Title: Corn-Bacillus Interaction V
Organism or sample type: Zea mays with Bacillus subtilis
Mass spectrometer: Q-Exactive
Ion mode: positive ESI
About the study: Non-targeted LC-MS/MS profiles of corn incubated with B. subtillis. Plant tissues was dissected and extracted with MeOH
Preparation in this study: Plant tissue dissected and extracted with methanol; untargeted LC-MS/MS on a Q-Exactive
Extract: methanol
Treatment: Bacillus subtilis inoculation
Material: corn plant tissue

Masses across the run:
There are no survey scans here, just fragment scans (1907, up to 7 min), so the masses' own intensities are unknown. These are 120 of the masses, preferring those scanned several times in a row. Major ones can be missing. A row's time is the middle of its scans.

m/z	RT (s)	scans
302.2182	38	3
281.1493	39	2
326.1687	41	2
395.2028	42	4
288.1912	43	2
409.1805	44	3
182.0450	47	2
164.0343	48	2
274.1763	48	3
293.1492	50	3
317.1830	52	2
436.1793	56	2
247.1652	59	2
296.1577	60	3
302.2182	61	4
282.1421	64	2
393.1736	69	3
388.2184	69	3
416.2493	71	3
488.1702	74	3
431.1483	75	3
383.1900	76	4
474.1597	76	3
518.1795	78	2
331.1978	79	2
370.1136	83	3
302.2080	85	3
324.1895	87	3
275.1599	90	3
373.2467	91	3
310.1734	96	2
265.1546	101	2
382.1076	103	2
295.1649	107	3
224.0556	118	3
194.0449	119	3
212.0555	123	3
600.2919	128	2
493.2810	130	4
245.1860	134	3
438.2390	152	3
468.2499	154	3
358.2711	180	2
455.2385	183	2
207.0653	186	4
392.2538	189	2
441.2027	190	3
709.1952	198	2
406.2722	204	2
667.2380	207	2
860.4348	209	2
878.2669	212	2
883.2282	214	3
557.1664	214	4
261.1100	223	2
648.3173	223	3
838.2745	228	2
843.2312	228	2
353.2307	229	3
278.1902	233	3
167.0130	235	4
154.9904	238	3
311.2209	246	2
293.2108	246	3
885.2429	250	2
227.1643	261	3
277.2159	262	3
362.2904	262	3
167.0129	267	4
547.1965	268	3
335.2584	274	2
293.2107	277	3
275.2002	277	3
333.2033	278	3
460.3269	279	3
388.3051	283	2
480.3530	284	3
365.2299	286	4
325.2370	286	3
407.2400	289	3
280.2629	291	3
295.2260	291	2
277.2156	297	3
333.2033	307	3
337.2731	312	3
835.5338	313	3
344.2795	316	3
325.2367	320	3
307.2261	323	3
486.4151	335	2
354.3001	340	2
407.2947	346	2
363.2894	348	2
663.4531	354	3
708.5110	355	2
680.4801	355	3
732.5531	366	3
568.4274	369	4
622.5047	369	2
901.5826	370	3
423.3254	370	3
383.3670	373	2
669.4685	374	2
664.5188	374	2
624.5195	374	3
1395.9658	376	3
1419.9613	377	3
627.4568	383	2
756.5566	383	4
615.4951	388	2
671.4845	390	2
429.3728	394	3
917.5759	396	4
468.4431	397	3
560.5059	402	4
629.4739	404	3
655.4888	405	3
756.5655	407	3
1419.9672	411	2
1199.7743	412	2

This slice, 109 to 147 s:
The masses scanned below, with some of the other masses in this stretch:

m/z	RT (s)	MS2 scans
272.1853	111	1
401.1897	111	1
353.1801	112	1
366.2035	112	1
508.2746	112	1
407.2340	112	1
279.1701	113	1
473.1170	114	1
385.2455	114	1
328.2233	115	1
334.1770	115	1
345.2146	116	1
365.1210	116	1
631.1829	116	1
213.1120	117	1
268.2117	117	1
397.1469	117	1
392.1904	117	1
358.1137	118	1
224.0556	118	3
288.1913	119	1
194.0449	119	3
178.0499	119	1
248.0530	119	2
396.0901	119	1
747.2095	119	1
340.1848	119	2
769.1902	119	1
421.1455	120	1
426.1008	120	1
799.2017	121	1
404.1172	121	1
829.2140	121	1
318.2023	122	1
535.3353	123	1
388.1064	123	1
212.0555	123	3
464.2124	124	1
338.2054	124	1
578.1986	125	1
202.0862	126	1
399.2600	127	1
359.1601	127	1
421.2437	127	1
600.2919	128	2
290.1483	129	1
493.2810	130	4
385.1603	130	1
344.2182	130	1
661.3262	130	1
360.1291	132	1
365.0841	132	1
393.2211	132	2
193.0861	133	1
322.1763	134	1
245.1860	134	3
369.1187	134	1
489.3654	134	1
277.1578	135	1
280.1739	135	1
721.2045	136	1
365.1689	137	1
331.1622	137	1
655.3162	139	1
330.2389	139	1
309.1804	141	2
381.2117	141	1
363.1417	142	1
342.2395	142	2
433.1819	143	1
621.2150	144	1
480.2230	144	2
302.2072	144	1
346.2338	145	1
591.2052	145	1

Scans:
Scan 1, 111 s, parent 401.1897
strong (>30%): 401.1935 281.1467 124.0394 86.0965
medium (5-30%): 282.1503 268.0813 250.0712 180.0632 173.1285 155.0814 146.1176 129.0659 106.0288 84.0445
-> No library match. No formula scored well. Low-mass fragments fit 129.0659 C5H9N2O2+, 86.0965 C5H12N+, 84.0445 C4H6NO+.

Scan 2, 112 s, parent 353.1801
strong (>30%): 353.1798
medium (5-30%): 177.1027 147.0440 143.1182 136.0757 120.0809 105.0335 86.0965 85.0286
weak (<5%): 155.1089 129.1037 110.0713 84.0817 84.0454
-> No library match. No formula scored well. Low-mass fragments fit 143.1182 C7H15N2O+, 120.0809 C8H10N+, 86.0965 C5H12N+, 85.0286 C4H5O2+, 84.0817 C5H10N+.

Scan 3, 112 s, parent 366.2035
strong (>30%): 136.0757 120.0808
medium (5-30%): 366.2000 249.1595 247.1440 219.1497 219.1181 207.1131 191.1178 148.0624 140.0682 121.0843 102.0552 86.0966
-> Best ion formula, uncertain: C18H28N3O5+. The call may need more than this one scan.
Fragment ions:
m/z 86.0966 C5H12N+
m/z 102.0552 C4H8NO2+
m/z 120.0808 C8H10N+
m/z 136.0757 C8H10NO+
m/z 191.1178 C11H15N2O+
m/z 207.1131 C11H15N2O2+
m/z 219.1181 C17H15+
m/z 219.1497 C13H19N2O+
m/z 247.1440 C14H19N2O2+
m/z 249.1595 C14H21N2O2+
m/z 366.2000 precursor

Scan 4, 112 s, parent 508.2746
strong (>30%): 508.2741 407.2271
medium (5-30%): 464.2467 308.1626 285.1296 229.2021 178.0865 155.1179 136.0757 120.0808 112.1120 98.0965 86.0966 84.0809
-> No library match. No formula scored well. Low-mass fragments fit 120.0808 C8H10N+, 112.1120 C7H14N+, 98.0965 C6H12N+, 86.0966 C5H12N+, 84.0809 C5H10N+.

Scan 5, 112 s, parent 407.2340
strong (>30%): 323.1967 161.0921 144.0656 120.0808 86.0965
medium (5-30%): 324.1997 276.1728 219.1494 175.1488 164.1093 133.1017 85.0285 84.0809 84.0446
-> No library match. No formula scored well. Low-mass fragments fit 161.0921 C6H13N2O3+, 144.0656 C6H10NO3+, 133.1017 C10H13+, 120.0808 C8H10N+, 86.0965 C5H12N+, 85.0285 C4H5O2+, 84.0809 C5H10N+, 84.0446 C4H6NO+.

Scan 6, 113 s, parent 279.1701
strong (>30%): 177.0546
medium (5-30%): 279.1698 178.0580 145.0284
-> [M+H]+ of C15H22N2O3; best candidate, uncertain: Feruloylcadaverine, COc1cc(C=CC(=O)NCCCCCN)ccc1O. Likely class: Cinnamic acids and derivatives.
Fragment ions:
m/z 145.0284 C9H5O2+
m/z 177.0546 C10H9O3+
m/z 279.1698 precursor
Structure candidates for C15H22N2O3 [M+H]+, most likely first:
Feruloylcadaverine, COc1cc(C=CC(=O)NCCCCCN)ccc1O, p=0.68
something else, p=0.32

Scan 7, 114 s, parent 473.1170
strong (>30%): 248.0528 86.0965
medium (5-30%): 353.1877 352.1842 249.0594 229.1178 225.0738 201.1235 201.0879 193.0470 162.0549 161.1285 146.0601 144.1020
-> Likely metal adduct ion.

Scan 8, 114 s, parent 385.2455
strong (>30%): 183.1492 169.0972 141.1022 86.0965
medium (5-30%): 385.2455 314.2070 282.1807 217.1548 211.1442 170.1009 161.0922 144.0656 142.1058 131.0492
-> Ion C18H33N4O5+, likely [M+H]+ of C18H32N4O5; structure open. A better scan would help confirm this.
Fragment ions:
m/z 86.0965 C5H12N+
m/z 131.0492 C9H7O+
m/z 141.1022 C7H13N2O+
m/z 144.0656 C6H10NO3+
m/z 161.0922 C6H13N2O3+
m/z 169.0972 C8H13N2O2+
m/z 183.1492 C10H19N2O+
m/z 211.1442 C11H19N2O2+
m/z 217.1548 C10H21N2O3+
m/z 282.1807 C14H24N3O3+
m/z 314.2070 C15H28N3O4+ (C3H5NO lost)
m/z 385.2455 precursor
Structure candidates for C18H32N4O5 [M+H]+, most likely first:
CC(C)CC(NC(=O)C1CCCN1C(=O)C(N)C(C)C)C(=O)NCC(=O)O (in silico), p=0.11
CCC(C)C(NC(=O)C1CCCN1C(=O)C(N)C(C)C)C(=O)NCC(=O)O (in silico), p=0.03
something else, p=0.86

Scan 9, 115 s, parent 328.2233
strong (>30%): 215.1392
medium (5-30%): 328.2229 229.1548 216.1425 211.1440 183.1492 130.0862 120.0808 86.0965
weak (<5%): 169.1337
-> Ion C16H30N3O4+, likely [M+H]+ of C16H29N3O4; structure open.
Fragment ions:
m/z 86.0965 C5H12N+
m/z 120.0808 C8H10N+
m/z 130.0862 C6H12NO2+
m/z 169.1337 C9H17N2O+
m/z 183.1492 C10H19N2O+
m/z 211.1440 C11H19N2O2+
m/z 215.1392 C10H19N2O3+
m/z 229.1548 C11H21N2O3+ (C5H9NO lost)
m/z 328.2229 precursor
Structure candidates for C16H29N3O4 [M+H]+, most likely first:
Ile-Pro-Val, CCC(C)C(N)C(=O)N1CCCC1C(=O)NC(C(=O)O)C(C)C, p=0.28
Leu-Pro-Val, CC(C)CC(N)C(=O)N1CCCC1C(=O)NC(C(=O)O)C(C)C, p=0.14
Diprotin B, CC(C)CC(NC(=O)C1CCCN1C(=O)C(N)C(C)C)C(=O)O, p=0.08
CCC(C)C(NC(=O)C1CCCN1C(=O)C(N)C(C)C)C(=O)O, p=0.06
something else, p=0.44

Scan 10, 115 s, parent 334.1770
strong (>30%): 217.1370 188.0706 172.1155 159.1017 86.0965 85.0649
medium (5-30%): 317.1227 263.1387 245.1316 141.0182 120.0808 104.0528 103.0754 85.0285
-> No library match. No formula scored well. Low-mass fragments fit 120.0808 C8H10N+, 86.0965 C5H12N+, 85.0285 C4H5O2+.

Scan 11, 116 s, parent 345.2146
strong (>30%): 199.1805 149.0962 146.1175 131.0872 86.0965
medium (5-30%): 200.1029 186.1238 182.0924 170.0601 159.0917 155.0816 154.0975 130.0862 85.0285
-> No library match. Ranked ion formulas (unconfirmed): C15H29N4O5+ 0.26. Low-mass fragments fit 86.0965 C5H12N+, 85.0285 C4H5O2+.

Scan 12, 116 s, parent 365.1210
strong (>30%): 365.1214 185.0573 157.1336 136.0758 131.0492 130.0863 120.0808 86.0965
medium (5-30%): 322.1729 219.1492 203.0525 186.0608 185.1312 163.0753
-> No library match. No formula scored well. Precursor loses C6H12O6 to 185.0573. Low-mass fragments fit 120.0808 C8H10N+, 86.0965 C5H12N+.

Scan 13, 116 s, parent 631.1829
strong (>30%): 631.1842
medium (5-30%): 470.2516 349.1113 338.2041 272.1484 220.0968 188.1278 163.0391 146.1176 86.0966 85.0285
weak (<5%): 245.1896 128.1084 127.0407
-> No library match. No formula scored well. Low-mass fragments fit 86.0966 C5H12N+, 85.0285 C4H5O2+.

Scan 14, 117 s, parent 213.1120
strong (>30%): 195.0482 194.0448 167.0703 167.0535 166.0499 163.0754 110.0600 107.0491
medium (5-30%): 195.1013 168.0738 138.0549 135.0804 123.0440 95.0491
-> Ion C11H17O4+, likely [M+H]+ of C11H16O4; structure open. Much of the strong signal is not assigned to this ion.

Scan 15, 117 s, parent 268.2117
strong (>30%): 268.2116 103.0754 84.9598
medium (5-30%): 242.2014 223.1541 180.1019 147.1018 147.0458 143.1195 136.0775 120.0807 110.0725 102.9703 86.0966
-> Best ion formula, uncertain: C12H30NO5+. A better scan would help confirm this.
Fragment ions:
m/z 103.0754 C5H11O2+
m/z 147.1018 C7H15O3+
m/z 223.1541 C10H23O5+ (C2H7N lost)
m/z 268.2116 precursor

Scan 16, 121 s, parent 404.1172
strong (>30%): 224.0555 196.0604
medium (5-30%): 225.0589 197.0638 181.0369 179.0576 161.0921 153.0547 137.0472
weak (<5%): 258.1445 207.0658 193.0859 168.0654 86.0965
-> [M+H]+ of C16H21NO11; a weak lead is COc1ccc2c(c1OC)OC(OC1OC(CO)C(O)C(O)C1O)C(=O)N2O or something close to it. Likely class: Organooxygen compounds.
Fragment ions:
m/z 86.0965 C5H12N+
m/z 137.0472 C7H7NO2+•
m/z 153.0547 C8H9O3+
m/z 168.0654 C8H10NO3+
m/z 181.0369 C8H7NO4+•
m/z 193.0859 C11H13O3+
m/z 196.0604 C9H10NO4+
m/z 207.0658 C11H11O4+
m/z 224.0555 C10H10NO5+

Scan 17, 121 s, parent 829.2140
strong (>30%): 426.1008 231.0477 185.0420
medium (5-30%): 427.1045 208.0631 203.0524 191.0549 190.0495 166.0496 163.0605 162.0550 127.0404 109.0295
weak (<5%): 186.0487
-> Appears at about the same time as scan 16, and together they fit one molecule, C16H21NO11, as [M+H]+ there and [2M+Na]+ here. So this ion is probably C32H42N2NaO22+.
Fragment ions:
m/z 162.0550 C9H8NO2+
m/z 166.0496 C8H8NO3+
m/z 185.0420 C6H10NaO5+
m/z 190.0495 C10H8NO3+
m/z 191.0549 C7H11O6+
m/z 203.0524 C6H12NaO6+
m/z 231.0477 C7H12NaO7+

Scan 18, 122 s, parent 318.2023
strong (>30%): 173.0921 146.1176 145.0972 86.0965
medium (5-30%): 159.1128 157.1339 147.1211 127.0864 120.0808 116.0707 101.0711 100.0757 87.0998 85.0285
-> Ion C14H28N3O5+, likely [M+H]+ of C14H27N3O5; structure open. Likely class: Polypeptides.
Fragment ions:
m/z 85.0285 C4H5O2+
m/z 86.0965 C5H12N+
m/z 100.0757 C5H10NO+
m/z 101.0711 C4H9N2O+
m/z 116.0707 C5H10NO2+
m/z 120.0808 C8H10N+
m/z 127.0864 C6H11N2O+
m/z 145.0972 C6H13N2O2+
m/z 146.1176 C7H16NO2+
m/z 157.1339 C8H17N2O+
m/z 159.1128 C7H15N2O2+
m/z 173.0921 C7H13N2O3+

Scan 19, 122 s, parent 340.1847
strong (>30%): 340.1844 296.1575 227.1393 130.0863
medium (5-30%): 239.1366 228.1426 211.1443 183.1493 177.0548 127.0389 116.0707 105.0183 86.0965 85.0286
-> Comes out with scan 18, and the two masses fit one molecule, C14H27N3O5, as [M+H]+ there and [M+Na]+ here. The ion is then C14H27N3NaO5+.
Fragment ions:
m/z 85.0286 C4H5O2+
m/z 86.0965 C5H12N+
m/z 105.0183 C3H5O4+
m/z 116.0707 C5H10NO2+
m/z 127.0389 C6H7O3+
m/z 130.0863 C6H12NO2+
m/z 177.0548 C10H9O3+
m/z 183.1493 C10H19N2O+
m/z 211.1443 C11H19N2O2+
m/z 227.1393 C11H19N2O3+
m/z 239.1366 C10H20N2NaO3+
m/z 296.1575 C12H23N3NaO4+ (C2H4O lost)
m/z 340.1844 precursor

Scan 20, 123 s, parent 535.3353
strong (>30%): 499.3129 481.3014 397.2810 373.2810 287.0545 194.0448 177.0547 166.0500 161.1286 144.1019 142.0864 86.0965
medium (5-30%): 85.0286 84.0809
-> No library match. No formula scored well. Precursor loses 2 H2O to 499.3129, C6H10O5 to 373.2810. Low-mass fragments fit 86.0965 C5H12N+, 85.0286 C4H5O2+, 84.0809 C5H10N+.

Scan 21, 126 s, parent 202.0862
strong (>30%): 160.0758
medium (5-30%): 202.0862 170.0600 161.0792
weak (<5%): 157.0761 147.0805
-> Best ion formula, uncertain: C12H12NO2+.
Fragment ions:
m/z 147.0805 C10H11O+ (C2HNO lost)
m/z 160.0758 C10H10NO+ (C2H2O lost)
m/z 170.0600 C11H8NO+ (CH4O lost)
m/z 202.0862 precursor

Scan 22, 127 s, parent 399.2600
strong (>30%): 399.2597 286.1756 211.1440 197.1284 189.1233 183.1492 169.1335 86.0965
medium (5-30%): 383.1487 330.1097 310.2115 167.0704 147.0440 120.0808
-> Ion C19H35N4O5+, likely [M+H]+ of C19H34N4O5; structure open. Likely class: Polypeptides.
Fragment ions:
m/z 86.0965 C5H12N+
m/z 120.0808 C8H10N+
m/z 147.0440 C9H7O2+
m/z 167.0704 C9H11O3+
m/z 169.1335 C9H17N2O+
m/z 183.1492 C10H19N2O+
m/z 189.1233 C8H17N2O3+
m/z 197.1284 C10H17N2O2+
m/z 211.1440 C11H19N2O2+
m/z 286.1756 C13H24N3O4+
m/z 310.2115 C16H28N3O3+ (C3H7NO2 lost)
m/z 399.2597 precursor
Structure candidates for C19H34N4O5 [M+H]+, most likely first:
CCC(C)C(N)C(=O)N1CCCC1C(=O)NC(C(=O)NC(C)C(=O)O)C(C)C (in silico), p=0.07
CC(C)CC(N)C(=O)N1CCCC1C(=O)NC(C(=O)NC(C)C(=O)O)C(C)C (in silico), p=0.06
something else, p=0.87

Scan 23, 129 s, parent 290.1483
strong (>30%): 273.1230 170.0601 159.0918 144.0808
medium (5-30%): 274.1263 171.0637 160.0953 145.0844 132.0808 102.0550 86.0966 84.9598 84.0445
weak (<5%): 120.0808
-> Ion C15H20N3O3+, likely [M+H]+ of C15H19N3O3; structure open. Likely class: Carboxylic acids and derivatives.
Fragment ions:
m/z 84.0445 C4H6NO+
m/z 86.0966 C5H12N+
m/z 102.0550 C4H8NO2+
m/z 120.0808 C8H10N+
m/z 132.0808 C9H10N+
m/z 144.0808 C10H10N+
m/z 159.0918 C10H11N2+
m/z 170.0601 C11H8NO+
m/z 273.1230 C15H17N2O3+ (NH3 lost)
Structure candidates for C15H19N3O3 [M+H]+, most likely first:
CC(C)(NC(=O)C(N)Cc1c[nH]c2ccccc12)C(=O)O, p=0.21
COC(=O)C(C)NC(=O)C(N)Cc1c[nH]c2ccccc12, p=0.07
something else, p=0.72

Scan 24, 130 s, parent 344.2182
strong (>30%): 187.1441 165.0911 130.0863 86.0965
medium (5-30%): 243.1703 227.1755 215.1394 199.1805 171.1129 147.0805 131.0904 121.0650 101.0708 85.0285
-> Ion C16H30N3O5+, likely [M+H]+ of C16H29N3O5; structure open. Likely class: Carboxylic acids and derivatives.
Fragment ions:
m/z 85.0285 C4H5O2+
m/z 86.0965 C5H12N+
m/z 101.0708 C4H9N2O+
m/z 121.0650 C8H9O+
m/z 130.0863 C6H12NO2+
m/z 147.0805 C10H11O+
m/z 165.0911 C10H13O2+
m/z 171.1129 C8H15N2O2+
m/z 187.1441 C9H19N2O2+
m/z 199.1805 C11H23N2O+
m/z 215.1394 C10H19N2O3+
m/z 227.1755 C12H23N2O2+
m/z 243.1703 C12H23N2O3+

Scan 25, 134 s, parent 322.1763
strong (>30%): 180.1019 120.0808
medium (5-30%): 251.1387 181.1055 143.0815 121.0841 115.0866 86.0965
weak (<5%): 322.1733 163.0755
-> Ion C16H24N3O4+, likely [M+H]+ of C16H23N3O4; structure open.
Fragment ions:
m/z 86.0965 C5H12N+
m/z 115.0866 C5H11N2O+
m/z 120.0808 C8H10N+
m/z 143.0815 C6H11N2O2+
m/z 163.0755 C10H11O2+
m/z 180.1019 C10H14NO2+
m/z 251.1387 C13H19N2O3+ (C3H5NO lost)
m/z 322.1733 precursor
Structure candidates for C16H23N3O4 [M+H]+, most likely first:
COC(=O)C(Cc1ccccc1)NC(=O)C(C)NC(=O)C(C)N (in silico), p=0.21
something else, p=0.79

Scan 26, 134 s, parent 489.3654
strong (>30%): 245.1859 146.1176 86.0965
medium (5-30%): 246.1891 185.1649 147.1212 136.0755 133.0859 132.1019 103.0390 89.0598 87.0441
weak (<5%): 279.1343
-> Ion formula C24H49N4O6+; adduct and structure open. Likely class: Carboxylic acids and derivatives.
Fragment ions:
m/z 86.0965 C5H12N+
m/z 87.0441 C4H7O2+
m/z 103.0390 C4H7O3+
m/z 132.1019 C6H14NO2+
m/z 136.0755 C8H10NO+
m/z 146.1176 C7H16NO2+
m/z 185.1649 C10H21N2O+
m/z 245.1859 C12H25N2O3+

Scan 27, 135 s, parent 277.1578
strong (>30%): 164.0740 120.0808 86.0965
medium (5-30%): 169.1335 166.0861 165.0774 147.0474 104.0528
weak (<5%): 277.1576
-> Ion C12H25N2O3S+, likely [M+H]+ of C12H24N2O3S; structure open. Likely class: Carboxylic acids and derivatives.
Fragment ions:
m/z 86.0965 C5H12N+
m/z 104.0528 C4H10NS+
m/z 120.0808 C8H10N+
m/z 147.0474 C6H11O2S+
m/z 164.0740 C6H14NO2S+
m/z 166.0861 C9H12NO2+
m/z 169.1335 C9H17N2O+
m/z 277.1576 precursor
Structure candidates for C12H24N2O3S [M+H]+, most likely first:
COC(=O)C(CCSC)NC(=O)C(N)CC(C)C (in silico), p=0.12
something else, p=0.88

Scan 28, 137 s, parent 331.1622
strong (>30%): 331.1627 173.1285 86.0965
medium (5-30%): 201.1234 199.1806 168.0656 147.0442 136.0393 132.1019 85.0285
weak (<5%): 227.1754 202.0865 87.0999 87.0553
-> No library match. No formula scored well. Low-mass fragments fit 87.0553 C3H7N2O+, 86.0965 C5H12N+, 85.0285 C4H5O2+.

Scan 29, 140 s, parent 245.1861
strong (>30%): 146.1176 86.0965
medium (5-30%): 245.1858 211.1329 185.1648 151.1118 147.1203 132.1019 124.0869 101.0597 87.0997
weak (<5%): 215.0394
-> Level 3: C12H24N2O3 | [M+H]+ | H-Leu-Ile-OH or isomer | CCC(C)C(NC(=O)C(N)CC(C)C)C(=O)O. Class: Carboxylic acids and derivatives.
Fragment ions:
m/z 86.0965 C5H12N+
m/z 132.1019 C6H14NO2+
m/z 146.1176 C7H16NO2+ (C5H9NO lost)
m/z 185.1648 C10H21N2O+ (C2H4O2 lost)
m/z 245.1858 precursor

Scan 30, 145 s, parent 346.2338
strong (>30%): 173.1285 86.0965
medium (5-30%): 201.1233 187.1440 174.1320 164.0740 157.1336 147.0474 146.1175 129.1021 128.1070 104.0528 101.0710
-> Ion C16H32N3O5+, likely [M+H]+ of C16H31N3O5; structure open.
Fragment ions:
m/z 86.0965 C5H12N+
m/z 101.0710 C4H9N2O+
m/z 128.1070 C7H14NO+
m/z 129.1021 C6H13N2O+
m/z 146.1175 C7H16NO2+
m/z 157.1336 C8H17N2O+
m/z 173.1285 C8H17N2O2+
m/z 187.1440 C9H19N2O2+
m/z 201.1233 C9H17N2O3+

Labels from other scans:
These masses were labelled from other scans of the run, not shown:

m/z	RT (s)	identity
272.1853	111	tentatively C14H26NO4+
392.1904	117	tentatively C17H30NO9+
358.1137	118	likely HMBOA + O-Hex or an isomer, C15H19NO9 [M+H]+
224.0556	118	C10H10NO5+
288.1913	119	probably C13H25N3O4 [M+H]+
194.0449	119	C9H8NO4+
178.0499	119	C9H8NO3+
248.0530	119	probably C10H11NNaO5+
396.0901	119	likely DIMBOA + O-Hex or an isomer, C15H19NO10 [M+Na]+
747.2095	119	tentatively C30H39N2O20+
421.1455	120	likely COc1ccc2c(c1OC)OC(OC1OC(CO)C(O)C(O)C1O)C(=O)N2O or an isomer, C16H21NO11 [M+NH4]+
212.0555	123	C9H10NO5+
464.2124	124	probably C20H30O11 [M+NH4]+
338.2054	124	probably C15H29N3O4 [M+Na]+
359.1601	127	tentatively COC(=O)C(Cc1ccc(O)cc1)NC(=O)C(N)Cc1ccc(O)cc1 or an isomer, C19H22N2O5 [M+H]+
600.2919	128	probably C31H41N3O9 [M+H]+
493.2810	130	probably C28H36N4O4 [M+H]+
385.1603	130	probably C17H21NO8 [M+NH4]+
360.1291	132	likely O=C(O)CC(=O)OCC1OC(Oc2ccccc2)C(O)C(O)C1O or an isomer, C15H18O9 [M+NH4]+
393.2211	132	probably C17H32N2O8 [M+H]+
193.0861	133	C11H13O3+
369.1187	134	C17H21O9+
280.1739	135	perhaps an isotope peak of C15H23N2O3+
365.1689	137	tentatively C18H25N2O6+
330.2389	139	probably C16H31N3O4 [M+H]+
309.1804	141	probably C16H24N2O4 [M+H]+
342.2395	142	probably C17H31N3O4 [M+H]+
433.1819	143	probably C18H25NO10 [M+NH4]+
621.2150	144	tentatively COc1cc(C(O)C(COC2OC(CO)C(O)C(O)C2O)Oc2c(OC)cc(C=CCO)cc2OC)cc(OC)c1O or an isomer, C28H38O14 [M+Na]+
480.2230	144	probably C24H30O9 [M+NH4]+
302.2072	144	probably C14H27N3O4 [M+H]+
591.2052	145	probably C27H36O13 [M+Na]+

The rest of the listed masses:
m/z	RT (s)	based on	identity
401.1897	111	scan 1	unassigned
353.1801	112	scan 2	unassigned
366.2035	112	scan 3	tentatively C18H28N3O5+
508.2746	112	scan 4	unassigned
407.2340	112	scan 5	unassigned
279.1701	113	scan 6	tentatively Feruloylcadaverine, C15H22N2O3 [M+H]+
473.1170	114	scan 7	probably a metal adduct ion
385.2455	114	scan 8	probably C18H32N4O5 [M+H]+
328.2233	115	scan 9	probably C16H29N3O4 [M+H]+
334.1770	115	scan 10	unassigned
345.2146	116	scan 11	unassigned
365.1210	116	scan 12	unassigned
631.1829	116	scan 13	unassigned
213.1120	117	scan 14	probably C11H16O4 [M+H]+ (the spectrum may be mixed)
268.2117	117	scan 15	tentatively C12H30NO5+
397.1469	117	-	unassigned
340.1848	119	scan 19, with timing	probably [M+Na]+ of the molecule that gives 318.2023 (C14H27N3O5)
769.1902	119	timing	probably [2M+Na]+ of the molecule that gives 396.0901 (likely DIMBOA + O-Hex or an isomer)
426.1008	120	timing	probably [M+Na]+ of the molecule that gives 421.1455 (C16H21NO11)
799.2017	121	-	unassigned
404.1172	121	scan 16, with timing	probably [M+H]+ of the molecule that gives 421.1455 (C16H21NO11)
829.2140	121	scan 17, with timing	probably [2M+Na]+ of the molecule that gives 421.1455 (C16H21NO11)
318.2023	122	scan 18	probably C14H27N3O5 [M+H]+
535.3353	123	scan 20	unassigned
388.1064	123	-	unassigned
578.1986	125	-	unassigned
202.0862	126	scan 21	tentatively C12H12NO2+
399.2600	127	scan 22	probably C19H34N4O5 [M+H]+
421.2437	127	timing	probably [M+Na]+ of the molecule that gives 399.2600 (C19H34N4O5)
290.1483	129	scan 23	probably C15H19N3O3 [M+H]+
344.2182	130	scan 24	probably C16H29N3O5 [M+H]+
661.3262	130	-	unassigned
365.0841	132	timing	probably [M+Na]+ of the molecule that gives 360.1291 (likely O=C(O)CC(=O)OCC1OC(Oc2ccccc2)C(O)C(O)C1O or an isomer)
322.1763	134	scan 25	probably C16H23N3O4 [M+H]+
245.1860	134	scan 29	tentatively H-Leu-Ile-OH or an isomer, C12H24N2O3 [M+H]+
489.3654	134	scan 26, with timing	probably [2M+H]+ of the molecule that gives 245.1860 (tentatively H-Leu-Ile-OH or an isomer)
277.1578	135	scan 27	probably C12H24N2O3S [M+H]+
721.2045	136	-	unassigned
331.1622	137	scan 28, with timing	probably [M+Na]+ of the molecule that gives 309.1804 (C16H24N2O4)
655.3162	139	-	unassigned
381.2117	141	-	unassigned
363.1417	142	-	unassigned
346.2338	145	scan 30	probably C16H31N3O5 [M+H]+

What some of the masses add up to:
- At 119 s, 2 masses probably come from one molecule, likely DIMBOA + O-Hex or an isomer (C15H19NO10): 396.0901 [M+Na]+ and 769.1902 [2M+Na]+.
- At 120 s, 4 masses probably come from one molecule, likely COc1ccc2c(c1OC)OC(OC1OC(CO)C(O)C(O)C1O)C(=O)N2O or an isomer (C16H21NO11): 421.1455 [M+NH4]+, 404.1172 [M+H]+, 426.1008 [M+Na]+ and 829.2140 [2M+Na]+.
- At 122 s, 2 masses probably come from one molecule, C14H27N3O5: 318.2023 [M+H]+ and 340.1848 [M+Na]+.
- At 127 s, 2 masses probably come from one molecule, C19H34N4O5: 399.2600 [M+H]+ and 421.2437 [M+Na]+.
- At 132 s, 2 masses probably come from one molecule, likely O=C(O)CC(=O)OCC1OC(Oc2ccccc2)C(O)C(O)C1O or an isomer (C15H18O9): 360.1291 [M+NH4]+ and 365.0841 [M+Na]+.
- At 134 s, 2 masses probably come from one molecule, tentatively H-Leu-Ile-OH or an isomer (C12H24N2O3): 245.1860 [M+H]+ and 489.3654 [2M+H]+.
- At 141 s, 2 masses probably come from one molecule, C16H24N2O4: 309.1804 [M+H]+ and 331.1622 [M+Na]+.